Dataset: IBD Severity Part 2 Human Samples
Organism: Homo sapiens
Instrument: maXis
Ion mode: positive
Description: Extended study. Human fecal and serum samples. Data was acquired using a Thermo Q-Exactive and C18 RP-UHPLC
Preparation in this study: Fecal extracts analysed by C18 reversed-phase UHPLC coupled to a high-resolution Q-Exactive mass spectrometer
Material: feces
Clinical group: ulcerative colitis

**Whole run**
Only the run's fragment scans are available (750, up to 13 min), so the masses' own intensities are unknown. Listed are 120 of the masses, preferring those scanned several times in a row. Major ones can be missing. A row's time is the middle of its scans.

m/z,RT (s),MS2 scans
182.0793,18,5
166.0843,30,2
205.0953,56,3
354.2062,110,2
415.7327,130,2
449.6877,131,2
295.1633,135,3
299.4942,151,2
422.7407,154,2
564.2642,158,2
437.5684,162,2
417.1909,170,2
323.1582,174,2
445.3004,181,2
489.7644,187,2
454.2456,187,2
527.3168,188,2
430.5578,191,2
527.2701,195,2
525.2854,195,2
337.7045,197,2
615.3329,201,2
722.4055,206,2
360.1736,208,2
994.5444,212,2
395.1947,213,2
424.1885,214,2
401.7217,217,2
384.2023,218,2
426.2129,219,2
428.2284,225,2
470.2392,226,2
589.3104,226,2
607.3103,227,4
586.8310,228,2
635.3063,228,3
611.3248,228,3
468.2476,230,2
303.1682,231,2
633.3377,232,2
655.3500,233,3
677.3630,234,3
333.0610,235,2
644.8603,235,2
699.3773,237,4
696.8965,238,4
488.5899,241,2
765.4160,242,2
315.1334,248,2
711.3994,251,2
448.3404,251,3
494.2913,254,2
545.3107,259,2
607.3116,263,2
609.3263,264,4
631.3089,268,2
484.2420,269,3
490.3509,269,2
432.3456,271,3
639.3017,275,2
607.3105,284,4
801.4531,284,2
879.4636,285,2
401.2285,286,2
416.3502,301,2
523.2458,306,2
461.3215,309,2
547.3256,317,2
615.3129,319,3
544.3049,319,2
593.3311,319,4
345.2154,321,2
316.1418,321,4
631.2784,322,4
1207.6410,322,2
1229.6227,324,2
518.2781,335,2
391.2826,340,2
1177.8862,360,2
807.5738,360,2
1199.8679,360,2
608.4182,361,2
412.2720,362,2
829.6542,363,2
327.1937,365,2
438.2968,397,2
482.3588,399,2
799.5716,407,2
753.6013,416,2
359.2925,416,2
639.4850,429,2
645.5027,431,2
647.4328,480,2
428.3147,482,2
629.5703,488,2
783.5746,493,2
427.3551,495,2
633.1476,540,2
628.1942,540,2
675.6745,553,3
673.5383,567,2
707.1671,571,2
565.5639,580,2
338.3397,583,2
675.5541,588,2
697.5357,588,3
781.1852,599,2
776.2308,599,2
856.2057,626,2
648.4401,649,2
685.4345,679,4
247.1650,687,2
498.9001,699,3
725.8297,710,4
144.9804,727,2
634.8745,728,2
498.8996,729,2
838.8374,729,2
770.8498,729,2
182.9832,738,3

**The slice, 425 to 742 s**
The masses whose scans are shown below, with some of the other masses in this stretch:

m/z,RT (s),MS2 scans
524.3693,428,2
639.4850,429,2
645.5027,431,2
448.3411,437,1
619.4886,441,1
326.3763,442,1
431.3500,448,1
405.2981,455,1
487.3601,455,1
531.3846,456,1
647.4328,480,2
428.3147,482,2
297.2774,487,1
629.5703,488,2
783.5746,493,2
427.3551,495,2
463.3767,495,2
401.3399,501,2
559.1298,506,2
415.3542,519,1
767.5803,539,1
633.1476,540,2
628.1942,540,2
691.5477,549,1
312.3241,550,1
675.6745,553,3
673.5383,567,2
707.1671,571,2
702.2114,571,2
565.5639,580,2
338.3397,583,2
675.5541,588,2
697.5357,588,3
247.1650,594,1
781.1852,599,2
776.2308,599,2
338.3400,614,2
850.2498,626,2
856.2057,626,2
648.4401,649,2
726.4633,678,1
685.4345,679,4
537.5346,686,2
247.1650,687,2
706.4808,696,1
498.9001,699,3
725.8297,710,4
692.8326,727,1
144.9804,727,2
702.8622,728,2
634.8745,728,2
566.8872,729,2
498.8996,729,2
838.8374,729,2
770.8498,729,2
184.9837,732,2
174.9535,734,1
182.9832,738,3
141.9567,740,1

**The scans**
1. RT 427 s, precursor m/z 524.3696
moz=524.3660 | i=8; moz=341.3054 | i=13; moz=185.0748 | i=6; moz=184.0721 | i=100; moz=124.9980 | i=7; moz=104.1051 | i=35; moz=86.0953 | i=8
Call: [M+H]+ of LPC 18:0, C26H54NO7P (rule-based lipid annotation).
Annotated peaks:
- m/z 524.3660 precursor
- m/z 341.3054 C24H39N+•
- m/z 184.0721 C5H15NO4P+
- m/z 124.9980 C2H6O4P+
- m/z 104.1051 C5H14NO+
- m/z 86.0953 C5H12N+

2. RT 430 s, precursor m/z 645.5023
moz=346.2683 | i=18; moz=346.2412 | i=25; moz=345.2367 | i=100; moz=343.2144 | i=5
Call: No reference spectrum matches. Formula candidates: C35H69N2O8+, score 0.15.

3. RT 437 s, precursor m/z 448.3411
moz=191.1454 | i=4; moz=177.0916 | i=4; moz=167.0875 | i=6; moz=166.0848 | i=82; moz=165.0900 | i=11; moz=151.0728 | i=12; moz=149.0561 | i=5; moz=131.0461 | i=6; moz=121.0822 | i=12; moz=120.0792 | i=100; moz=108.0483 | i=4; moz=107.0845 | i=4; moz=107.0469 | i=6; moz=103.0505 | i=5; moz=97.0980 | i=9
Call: Best ion formula, uncertain: C27H46NO4+. Class: Carboxylic acids and derivatives. This scan alone may not settle the call.
Annotated peaks:
- m/z 166.0848 C9H12NO2+
- m/z 165.0900 C10H13O2+
- m/z 120.0792 C8H10N+
- m/z 107.0845 C8H11+

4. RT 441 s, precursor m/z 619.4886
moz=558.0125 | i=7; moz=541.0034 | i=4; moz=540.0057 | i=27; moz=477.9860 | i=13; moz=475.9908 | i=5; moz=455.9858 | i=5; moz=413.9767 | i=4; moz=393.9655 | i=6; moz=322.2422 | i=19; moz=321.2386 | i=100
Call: The ion is C36H68NaO6+.

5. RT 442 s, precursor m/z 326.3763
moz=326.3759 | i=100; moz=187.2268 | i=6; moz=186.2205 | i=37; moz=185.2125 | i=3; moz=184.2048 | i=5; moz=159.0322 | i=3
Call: Didecyl-dimethylammonium, CCCCCCCCCC[N+](C)(C)CCCCCCCCCC or a close isomer (C22H48N, [M]+). Class: Organonitrogen compounds.
Annotated peaks:
- m/z 326.3759 precursor
- m/z 186.2205 C12H28N+
- m/z 184.2048 C12H26N+

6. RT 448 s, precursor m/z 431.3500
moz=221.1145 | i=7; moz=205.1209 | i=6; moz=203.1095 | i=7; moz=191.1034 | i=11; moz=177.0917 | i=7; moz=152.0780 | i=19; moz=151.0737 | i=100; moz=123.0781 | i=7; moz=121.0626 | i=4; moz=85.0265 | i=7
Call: Ion C28H47O3+, likely [M+H]+ of C28H46O3; structure open. Class: Prenol lipids.
Ranked candidates for C28H46O3 [M+H]+:
- Cc1c(O)cc2c(c1C)OC(C)(C(=O)CCC(C)CCCC(C)CCCC(C)C)CC2 (in silico) 8%
- Cc1c(O)cc2c(c1C)OC(C)(CCCC(C)CCCC(C)CCCC(C)C)CC2=O 4%
- something else 88%
Annotated peaks:
- m/z 221.1145 C13H17O3+
- m/z 205.1209 C13H17O2+
- m/z 151.0737 C9H11O2+
- m/z 121.0626 C8H9O+

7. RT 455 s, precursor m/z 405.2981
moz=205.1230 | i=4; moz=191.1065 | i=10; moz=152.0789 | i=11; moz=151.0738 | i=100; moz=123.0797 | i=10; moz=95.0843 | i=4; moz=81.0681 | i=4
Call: [M+H]+ of C25H40O4; probably 11'-Carboxy-gamma-chromanol, Cc1c(O)cc2c(c1C)OC(C)(CCCC(C)CCCC(C)CCC(=O)O)CC2 or a near isomer. Class: Prenol lipids.
Annotated peaks:
- m/z 151.0738 C9H11O2+
- m/z 123.0797 C8H11O+
- m/z 95.0843 C7H11+
- m/z 81.0681 C6H9+

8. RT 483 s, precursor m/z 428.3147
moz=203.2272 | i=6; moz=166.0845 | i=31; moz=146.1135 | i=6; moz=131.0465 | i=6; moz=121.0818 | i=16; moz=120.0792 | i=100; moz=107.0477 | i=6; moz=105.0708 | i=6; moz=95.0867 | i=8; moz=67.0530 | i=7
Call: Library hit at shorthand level: FA 18:2 amide of phenylalanine | C27H41NO3 | [M+H]+. Double-bond position and branching are not determined. Belongs to N-acyl amide.
Annotated peaks:
- m/z 166.0845 C9H12NO2+
- m/z 120.0792 C8H10N+
- m/z 107.0477 C7H7O+

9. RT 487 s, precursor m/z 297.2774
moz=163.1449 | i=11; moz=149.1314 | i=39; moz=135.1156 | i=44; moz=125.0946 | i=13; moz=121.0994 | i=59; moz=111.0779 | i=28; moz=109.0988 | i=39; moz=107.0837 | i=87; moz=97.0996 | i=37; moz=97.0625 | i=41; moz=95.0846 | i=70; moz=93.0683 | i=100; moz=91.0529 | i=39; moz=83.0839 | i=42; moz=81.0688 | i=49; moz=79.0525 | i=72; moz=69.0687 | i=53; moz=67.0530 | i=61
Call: The ion is C19H37O2+. Class: Fatty Acyls.
Annotated peaks:
- m/z 149.1314 C11H17+
- m/z 135.1156 C10H15+
- m/z 125.0946 C8H13O+
- m/z 121.0994 C9H13+
- m/z 107.0837 C8H11+
- m/z 97.0996 C7H13+
- m/z 95.0846 C7H11+
- m/z 93.0683 C7H9+
- m/z 91.0529 C7H7+
- m/z 83.0839 C6H11+
- m/z 81.0688 C6H9+
- m/z 79.0525 C6H7+
- m/z 69.0687 C5H9+
- m/z 67.0530 C5H7+

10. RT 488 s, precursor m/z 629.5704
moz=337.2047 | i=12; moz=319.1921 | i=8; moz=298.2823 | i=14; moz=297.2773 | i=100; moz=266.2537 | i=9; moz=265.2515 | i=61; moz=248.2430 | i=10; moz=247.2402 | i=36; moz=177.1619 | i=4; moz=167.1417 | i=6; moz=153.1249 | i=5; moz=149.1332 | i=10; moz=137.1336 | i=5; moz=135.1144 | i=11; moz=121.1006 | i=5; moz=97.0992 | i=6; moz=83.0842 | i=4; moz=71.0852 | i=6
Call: The ion is C38H77O6+. Class: Fatty Acyls.
Annotated peaks:
- m/z 297.2773 C19H37O2+
- m/z 265.2515 C18H33O+
- m/z 247.2402 C18H31+
- m/z 177.1619 C13H21+
- m/z 167.1417 C11H19O+
- m/z 121.1006 C9H13+
- m/z 97.0992 C7H13+
- m/z 83.0842 C6H11+
- m/z 71.0852 C5H11+

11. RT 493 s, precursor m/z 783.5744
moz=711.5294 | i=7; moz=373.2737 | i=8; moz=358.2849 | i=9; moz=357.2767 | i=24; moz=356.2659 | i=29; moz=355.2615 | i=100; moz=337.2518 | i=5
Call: Tentatively CC(CCC(=O)O)C1CCC2C3C(O)CC4CC(OC(=O)CCC(C)C5CCC6C7C(O)CC8CC(O)CCC8(C)C7CC(O)C56C)CCC4(C)C3CCC12C or a related isomer (C48H78O8, [M+H]+).
Ranked candidates for C48H78O8 [M+H]+:
- CC(CCC(=O)O)C1CCC2C3C(O)CC4CC(OC(=O)CCC(C)C5CCC6C7C(O)CC8CC(O)CCC8(C)C7CC(O)C56C)CCC4(C)C3CCC12C 30%
- CC(CCC(=O)OC1CCC2(C)C(C1)CC(O)C1C2CC(O)C2(C)C(C(C)CCC(=O)O)CCC12)C1CCC2C3CCC4CC(O)CCC4(C)C3CC(O)C12C 12%
- CC(CCC(=O)OC1CCC2(C)C(C1)CC(O)C1C2CC(O)C2(C)C(C(C)CCC(=O)O)CCC12)C1CCC2C3C(O)CC4CC(O)CCC4(C)C3CCC12C 7%
- something else 51%
Annotated peaks:
- m/z 711.5294 C48H71O4+
- m/z 357.2767 C24H37O2+
- m/z 355.2615 C24H35O2+
- m/z 337.2518 C24H33O+

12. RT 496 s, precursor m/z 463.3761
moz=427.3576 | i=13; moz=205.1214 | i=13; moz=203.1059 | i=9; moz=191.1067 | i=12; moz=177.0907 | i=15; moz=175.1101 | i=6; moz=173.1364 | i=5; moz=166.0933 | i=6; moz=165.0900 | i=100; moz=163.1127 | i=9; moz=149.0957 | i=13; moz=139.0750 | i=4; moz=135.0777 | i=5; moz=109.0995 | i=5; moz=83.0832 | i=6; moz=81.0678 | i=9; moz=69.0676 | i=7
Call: Ion C29H51O4+, likely [M+H]+ of C29H50O4; structure open. Class: Prenol lipids. This scan alone may not settle the call.
Ranked candidates for C29H50O4 [M+H]+:
- Cc1c(C)c2c(c(C)c1O)CCC(C)(CCCC(C)CCCC(C)(O)CCCC(C)(C)O)O2 22%
- Cc1c(C)c2c(c(C)c1O)CCC(C)(CCCC(C)CC(O)CC(C)CCCC(C)(C)O)O2 8%
- something else 70%
Annotated peaks:
- m/z 205.1214 C13H17O2+
- m/z 203.1059 C13H15O2+
- m/z 175.1101 C12H15O+
- m/z 165.0900 C10H13O2+
- m/z 149.0957 C10H13O+
- m/z 139.0750 C8H11O2+
- m/z 109.0995 C8H13+

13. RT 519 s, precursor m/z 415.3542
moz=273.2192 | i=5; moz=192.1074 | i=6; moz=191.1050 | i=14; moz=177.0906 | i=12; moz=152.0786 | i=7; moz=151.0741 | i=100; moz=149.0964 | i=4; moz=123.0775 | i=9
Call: Ion C28H47O2+, likely [M+H]+ of C28H46O2; structure open. Class: Prenol lipids.
Ranked candidates for C28H46O2 [M+H]+:
- CC(C)=CCCC(C)CCCC(C)CCCC1(C)CCc2cc(O)c(C)c(C)c2O1 28%
- CC(C)=CCCC(C)CCCC(C)CCCC1(C)CCc2c(C)c(O)cc(C)c2O1 13%
- something else 59%
Annotated peaks:
- m/z 273.2192 C19H29O+
- m/z 191.1050 C12H15O2+
- m/z 177.0906 C11H13O2+
- m/z 151.0741 C9H11O2+

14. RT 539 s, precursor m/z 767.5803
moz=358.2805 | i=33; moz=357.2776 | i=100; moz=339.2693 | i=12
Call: Tentatively CC(CCC(=O)OC1CCC2(C)C(C1)CC(O)C1C2CCC2(C)C(C(C)CCC(=O)O)CCC12)C1CCC2C3C(O)CC4CC(O)CCC4(C)C3CCC12C or a related isomer (C48H78O7, [M+H]+). Class: Steroids and steroid derivatives. This scan alone may not settle the call.
Ranked candidates for C48H78O7 [M+H]+:
- CC(CCC(=O)OC1CCC2(C)C(C1)CC(O)C1C2CCC2(C)C(C(C)CCC(=O)O)CCC12)C1CCC2C3C(O)CC4CC(O)CCC4(C)C3CCC12C 8%
- CC(CCC(=O)OC1CCC2(C)C(CCC3C2CC(O)C2(C)C(C(C)CCC(=O)O)CCC32)C1)C1CCC2C3CCC4CC(O)CCC4(C)C3CC(O)C12C 3%
- something else 89%
Annotated peaks:
- m/z 357.2776 C24H37O2+

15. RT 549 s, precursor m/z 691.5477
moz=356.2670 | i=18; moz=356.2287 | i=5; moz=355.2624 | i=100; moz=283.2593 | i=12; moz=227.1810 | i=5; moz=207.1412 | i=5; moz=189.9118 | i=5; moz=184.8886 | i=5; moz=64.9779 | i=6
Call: Best ion formula, uncertain: C42H75O7+.
Annotated peaks:
- m/z 355.2624 C24H35O2+
- m/z 283.2593 C18H35O2+

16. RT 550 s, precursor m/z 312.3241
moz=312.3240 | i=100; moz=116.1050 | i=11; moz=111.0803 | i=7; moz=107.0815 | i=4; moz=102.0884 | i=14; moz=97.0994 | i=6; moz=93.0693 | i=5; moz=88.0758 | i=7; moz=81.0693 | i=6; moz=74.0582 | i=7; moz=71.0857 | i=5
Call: The ion is C20H42NO+. Class: Fatty Acyls.
Annotated peaks:
- m/z 312.3240 precursor
- m/z 116.1050 C6H14NO+
- m/z 111.0803 C7H11O+
- m/z 97.0994 C7H13+
- m/z 93.0693 C7H9+
- m/z 88.0758 C4H10NO+
- m/z 81.0693 C6H9+
- m/z 71.0857 C5H11+

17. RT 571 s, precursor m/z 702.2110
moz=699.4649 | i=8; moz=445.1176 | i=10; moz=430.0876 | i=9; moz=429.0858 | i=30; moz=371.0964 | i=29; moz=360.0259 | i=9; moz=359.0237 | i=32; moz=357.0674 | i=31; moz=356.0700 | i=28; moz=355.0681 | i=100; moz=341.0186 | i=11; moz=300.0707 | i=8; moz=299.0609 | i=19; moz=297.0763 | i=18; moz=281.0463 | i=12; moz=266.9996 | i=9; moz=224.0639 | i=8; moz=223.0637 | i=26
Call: Likely siloxane background ion.

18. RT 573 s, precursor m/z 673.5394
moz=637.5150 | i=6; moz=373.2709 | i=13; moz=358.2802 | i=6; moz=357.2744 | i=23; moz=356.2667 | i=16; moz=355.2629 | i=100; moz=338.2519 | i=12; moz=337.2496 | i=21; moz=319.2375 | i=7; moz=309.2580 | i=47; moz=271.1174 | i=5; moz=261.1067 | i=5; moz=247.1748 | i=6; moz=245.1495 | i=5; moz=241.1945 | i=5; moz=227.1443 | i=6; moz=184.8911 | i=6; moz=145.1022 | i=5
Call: Best ion formula, uncertain: C42H73O6+. This scan alone may not settle the call.

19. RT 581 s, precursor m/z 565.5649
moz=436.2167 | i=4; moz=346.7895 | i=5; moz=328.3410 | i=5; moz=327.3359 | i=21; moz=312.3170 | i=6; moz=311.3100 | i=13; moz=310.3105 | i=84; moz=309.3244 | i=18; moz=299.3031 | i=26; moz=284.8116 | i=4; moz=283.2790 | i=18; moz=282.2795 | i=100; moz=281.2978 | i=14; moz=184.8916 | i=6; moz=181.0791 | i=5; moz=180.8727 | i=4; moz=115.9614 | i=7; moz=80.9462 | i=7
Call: Best ion formula, uncertain: C36H73N2O2+. This spectrum alone may not be enough to confirm it.

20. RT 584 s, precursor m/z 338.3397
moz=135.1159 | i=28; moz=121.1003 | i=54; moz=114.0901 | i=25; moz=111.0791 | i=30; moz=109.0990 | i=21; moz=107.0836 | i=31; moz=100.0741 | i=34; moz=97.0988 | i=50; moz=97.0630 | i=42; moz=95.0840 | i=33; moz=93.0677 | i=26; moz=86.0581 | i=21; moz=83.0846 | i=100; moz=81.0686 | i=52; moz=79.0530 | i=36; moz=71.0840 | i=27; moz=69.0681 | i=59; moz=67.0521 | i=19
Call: Probably FA 22:1 amide, C22H43NO, as [M+H]+.
Annotated peaks:
- m/z 135.1159 C10H15+
- m/z 121.1003 C9H13+
- m/z 114.0901 C6H12NO+
- m/z 111.0791 C7H11O+
- m/z 107.0836 C8H11+
- m/z 100.0741 C5H10NO+
- m/z 97.0630 C6H9O+
- m/z 95.0840 C7H11+
- m/z 83.0846 C6H11+
- m/z 81.0686 C6H9+
- m/z 79.0530 C6H7+
- m/z 71.0840 C5H11+

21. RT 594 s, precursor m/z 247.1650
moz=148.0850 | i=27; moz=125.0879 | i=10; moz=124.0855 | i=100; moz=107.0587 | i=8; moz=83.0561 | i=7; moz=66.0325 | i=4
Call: Best ion formula, uncertain: C12H19N6+.
Annotated peaks:
- m/z 148.0850 C8H10N3+ (loss of C4H9N3)
- m/z 124.0855 C6H10N3+
- m/z 107.0587 C6H7N2+
- m/z 66.0325 C4H4N+

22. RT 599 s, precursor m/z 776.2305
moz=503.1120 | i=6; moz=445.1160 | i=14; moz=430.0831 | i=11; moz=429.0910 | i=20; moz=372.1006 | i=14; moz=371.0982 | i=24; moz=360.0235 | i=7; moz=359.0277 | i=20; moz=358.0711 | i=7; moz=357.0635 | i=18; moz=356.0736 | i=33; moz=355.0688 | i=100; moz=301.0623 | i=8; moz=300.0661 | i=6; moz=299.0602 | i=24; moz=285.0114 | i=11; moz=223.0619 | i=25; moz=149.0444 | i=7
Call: Likely siloxane background ion.

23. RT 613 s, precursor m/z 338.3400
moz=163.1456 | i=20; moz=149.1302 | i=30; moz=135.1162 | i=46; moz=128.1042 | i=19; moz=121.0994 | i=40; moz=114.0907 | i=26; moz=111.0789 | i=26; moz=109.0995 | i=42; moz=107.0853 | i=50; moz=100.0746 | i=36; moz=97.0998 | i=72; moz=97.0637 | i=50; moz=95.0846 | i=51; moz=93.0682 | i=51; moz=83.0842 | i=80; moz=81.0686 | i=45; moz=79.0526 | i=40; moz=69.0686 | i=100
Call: Ion C22H44NO+, likely [M+H]+ of C22H43NO; structure open. Class: Fatty Acyls.
Annotated peaks:
- m/z 163.1456 C12H19+
- m/z 149.1302 C11H17+
- m/z 135.1162 C10H15+
- m/z 121.0994 C9H13+
- m/z 114.0907 C6H12NO+
- m/z 111.0789 C7H11O+
- m/z 109.0995 C8H13+
- m/z 107.0853 C8H11+
- m/z 100.0746 C5H10NO+
- m/z 97.0998 C7H13+
- m/z 97.0637 C6H9O+
- m/z 95.0846 C7H11+
- m/z 93.0682 C7H9+
- m/z 83.0842 C6H11+
- m/z 81.0686 C6H9+
- m/z 79.0526 C6H7+
- m/z 69.0686 C5H9+

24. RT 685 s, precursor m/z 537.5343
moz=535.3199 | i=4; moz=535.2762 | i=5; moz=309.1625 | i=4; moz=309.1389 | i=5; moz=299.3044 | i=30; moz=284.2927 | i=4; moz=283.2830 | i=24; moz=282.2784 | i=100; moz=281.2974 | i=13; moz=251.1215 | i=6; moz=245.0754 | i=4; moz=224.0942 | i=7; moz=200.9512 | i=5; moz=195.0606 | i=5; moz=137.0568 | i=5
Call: Tentatively N-[2-(hexadecanoylamino)ethyl]hexadecanamide, CCCCCCCCCCCCCCCC(=O)NCCNC(=O)CCCCCCCCCCCCCCC or a related isomer (C34H68N2O2, [M+H]+). This scan alone may not settle the call.
Annotated peaks:
- m/z 299.3044 C18H39N2O+
- m/z 284.2927 C18H38NO+
- m/z 282.2784 C18H36NO+

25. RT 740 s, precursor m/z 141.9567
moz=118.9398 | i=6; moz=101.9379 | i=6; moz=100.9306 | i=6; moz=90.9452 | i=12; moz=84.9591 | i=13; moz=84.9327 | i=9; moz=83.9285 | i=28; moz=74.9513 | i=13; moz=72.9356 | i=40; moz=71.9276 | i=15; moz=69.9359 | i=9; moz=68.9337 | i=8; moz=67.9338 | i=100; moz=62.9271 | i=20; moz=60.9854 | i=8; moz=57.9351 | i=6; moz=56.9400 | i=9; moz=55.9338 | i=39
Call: Likely inorganic or metal-containing ion.

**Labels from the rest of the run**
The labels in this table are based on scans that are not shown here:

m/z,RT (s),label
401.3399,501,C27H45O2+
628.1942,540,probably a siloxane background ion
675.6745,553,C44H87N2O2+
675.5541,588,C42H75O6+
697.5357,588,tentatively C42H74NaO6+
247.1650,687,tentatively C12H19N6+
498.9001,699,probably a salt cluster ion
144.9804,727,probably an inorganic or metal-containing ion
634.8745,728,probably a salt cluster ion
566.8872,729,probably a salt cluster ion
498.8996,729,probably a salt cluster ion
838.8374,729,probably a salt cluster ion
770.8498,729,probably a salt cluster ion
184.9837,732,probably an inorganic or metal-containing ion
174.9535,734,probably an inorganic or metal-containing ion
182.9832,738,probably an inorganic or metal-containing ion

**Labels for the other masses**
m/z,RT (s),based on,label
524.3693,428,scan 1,"LPC 18:0, C26H54NO7P [M+H]+"
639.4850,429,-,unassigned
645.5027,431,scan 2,unassigned
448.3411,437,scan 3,tentatively C27H46NO4+
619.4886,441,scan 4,C36H68NaO6+
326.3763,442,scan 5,"Didecyl-dimethylammonium or an isomer, C22H48N [M]+, usually a lab contaminant"
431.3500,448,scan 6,probably C28H46O3 [M+H]+
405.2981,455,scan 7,"likely 11'-Carboxy-gamma-chromanol or an isomer, C25H40O4 [M+H]+"
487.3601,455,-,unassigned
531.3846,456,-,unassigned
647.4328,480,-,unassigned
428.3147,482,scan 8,"putatively FA 18:2 amide of phenylalanine, C27H41NO3 [M+H]+"
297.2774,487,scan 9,C19H37O2+
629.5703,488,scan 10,C38H77O6+
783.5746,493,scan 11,"tentatively CC(CCC(=O)O)C1CCC2C3C(O)CC4CC(OC(=O)CCC(C)C5CCC6C7C(O)CC8CC(O)CCC8(C)C7CC(O)C56C)CCC4(C)C3CCC12C or an isomer, C48H78O8 [M+H]+"
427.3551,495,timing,probably [M+H-2H2O]+ of the molecule that gives 463.3767 (C29H50O4)
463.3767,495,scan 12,probably C29H50O4 [M+H]+
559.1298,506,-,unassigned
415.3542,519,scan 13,probably C28H46O2 [M+H]+
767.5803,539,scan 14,"tentatively CC(CCC(=O)OC1CCC2(C)C(C1)CC(O)C1C2CCC2(C)C(C(C)CCC(=O)O)CCC12)C1CCC2C3C(O)CC4CC(O)CCC4(C)C3CCC12C or an isomer, C48H78O7 [M+H]+"
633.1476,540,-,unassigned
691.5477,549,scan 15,tentatively C42H75O7+
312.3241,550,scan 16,C20H42NO+
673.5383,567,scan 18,tentatively C42H73O6+
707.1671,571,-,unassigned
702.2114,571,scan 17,probably a siloxane background ion
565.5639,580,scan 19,tentatively C36H73N2O2+
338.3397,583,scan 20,"likely FA 22:1 amide, C22H43NO [M+H]+, usually a lab contaminant"
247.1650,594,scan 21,tentatively C12H19N6+
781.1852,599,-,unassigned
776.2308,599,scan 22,probably a siloxane background ion
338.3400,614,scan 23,probably C22H43NO [M+H]+
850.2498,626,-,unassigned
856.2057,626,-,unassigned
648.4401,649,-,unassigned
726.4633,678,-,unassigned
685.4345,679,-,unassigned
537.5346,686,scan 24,"tentatively N-[2-(hexadecanoylamino)ethyl]hexadecanamide or an isomer, C34H68N2O2 [M+H]+, usually a lab contaminant"
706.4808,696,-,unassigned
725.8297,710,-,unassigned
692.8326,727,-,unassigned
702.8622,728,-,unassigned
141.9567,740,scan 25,probably an inorganic or metal-containing ion

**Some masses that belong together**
- At 495 s, 2 masses probably come from one molecule, C29H50O4: 463.3767 [M+H]+ and 427.3551 [M+H-2H2O]+.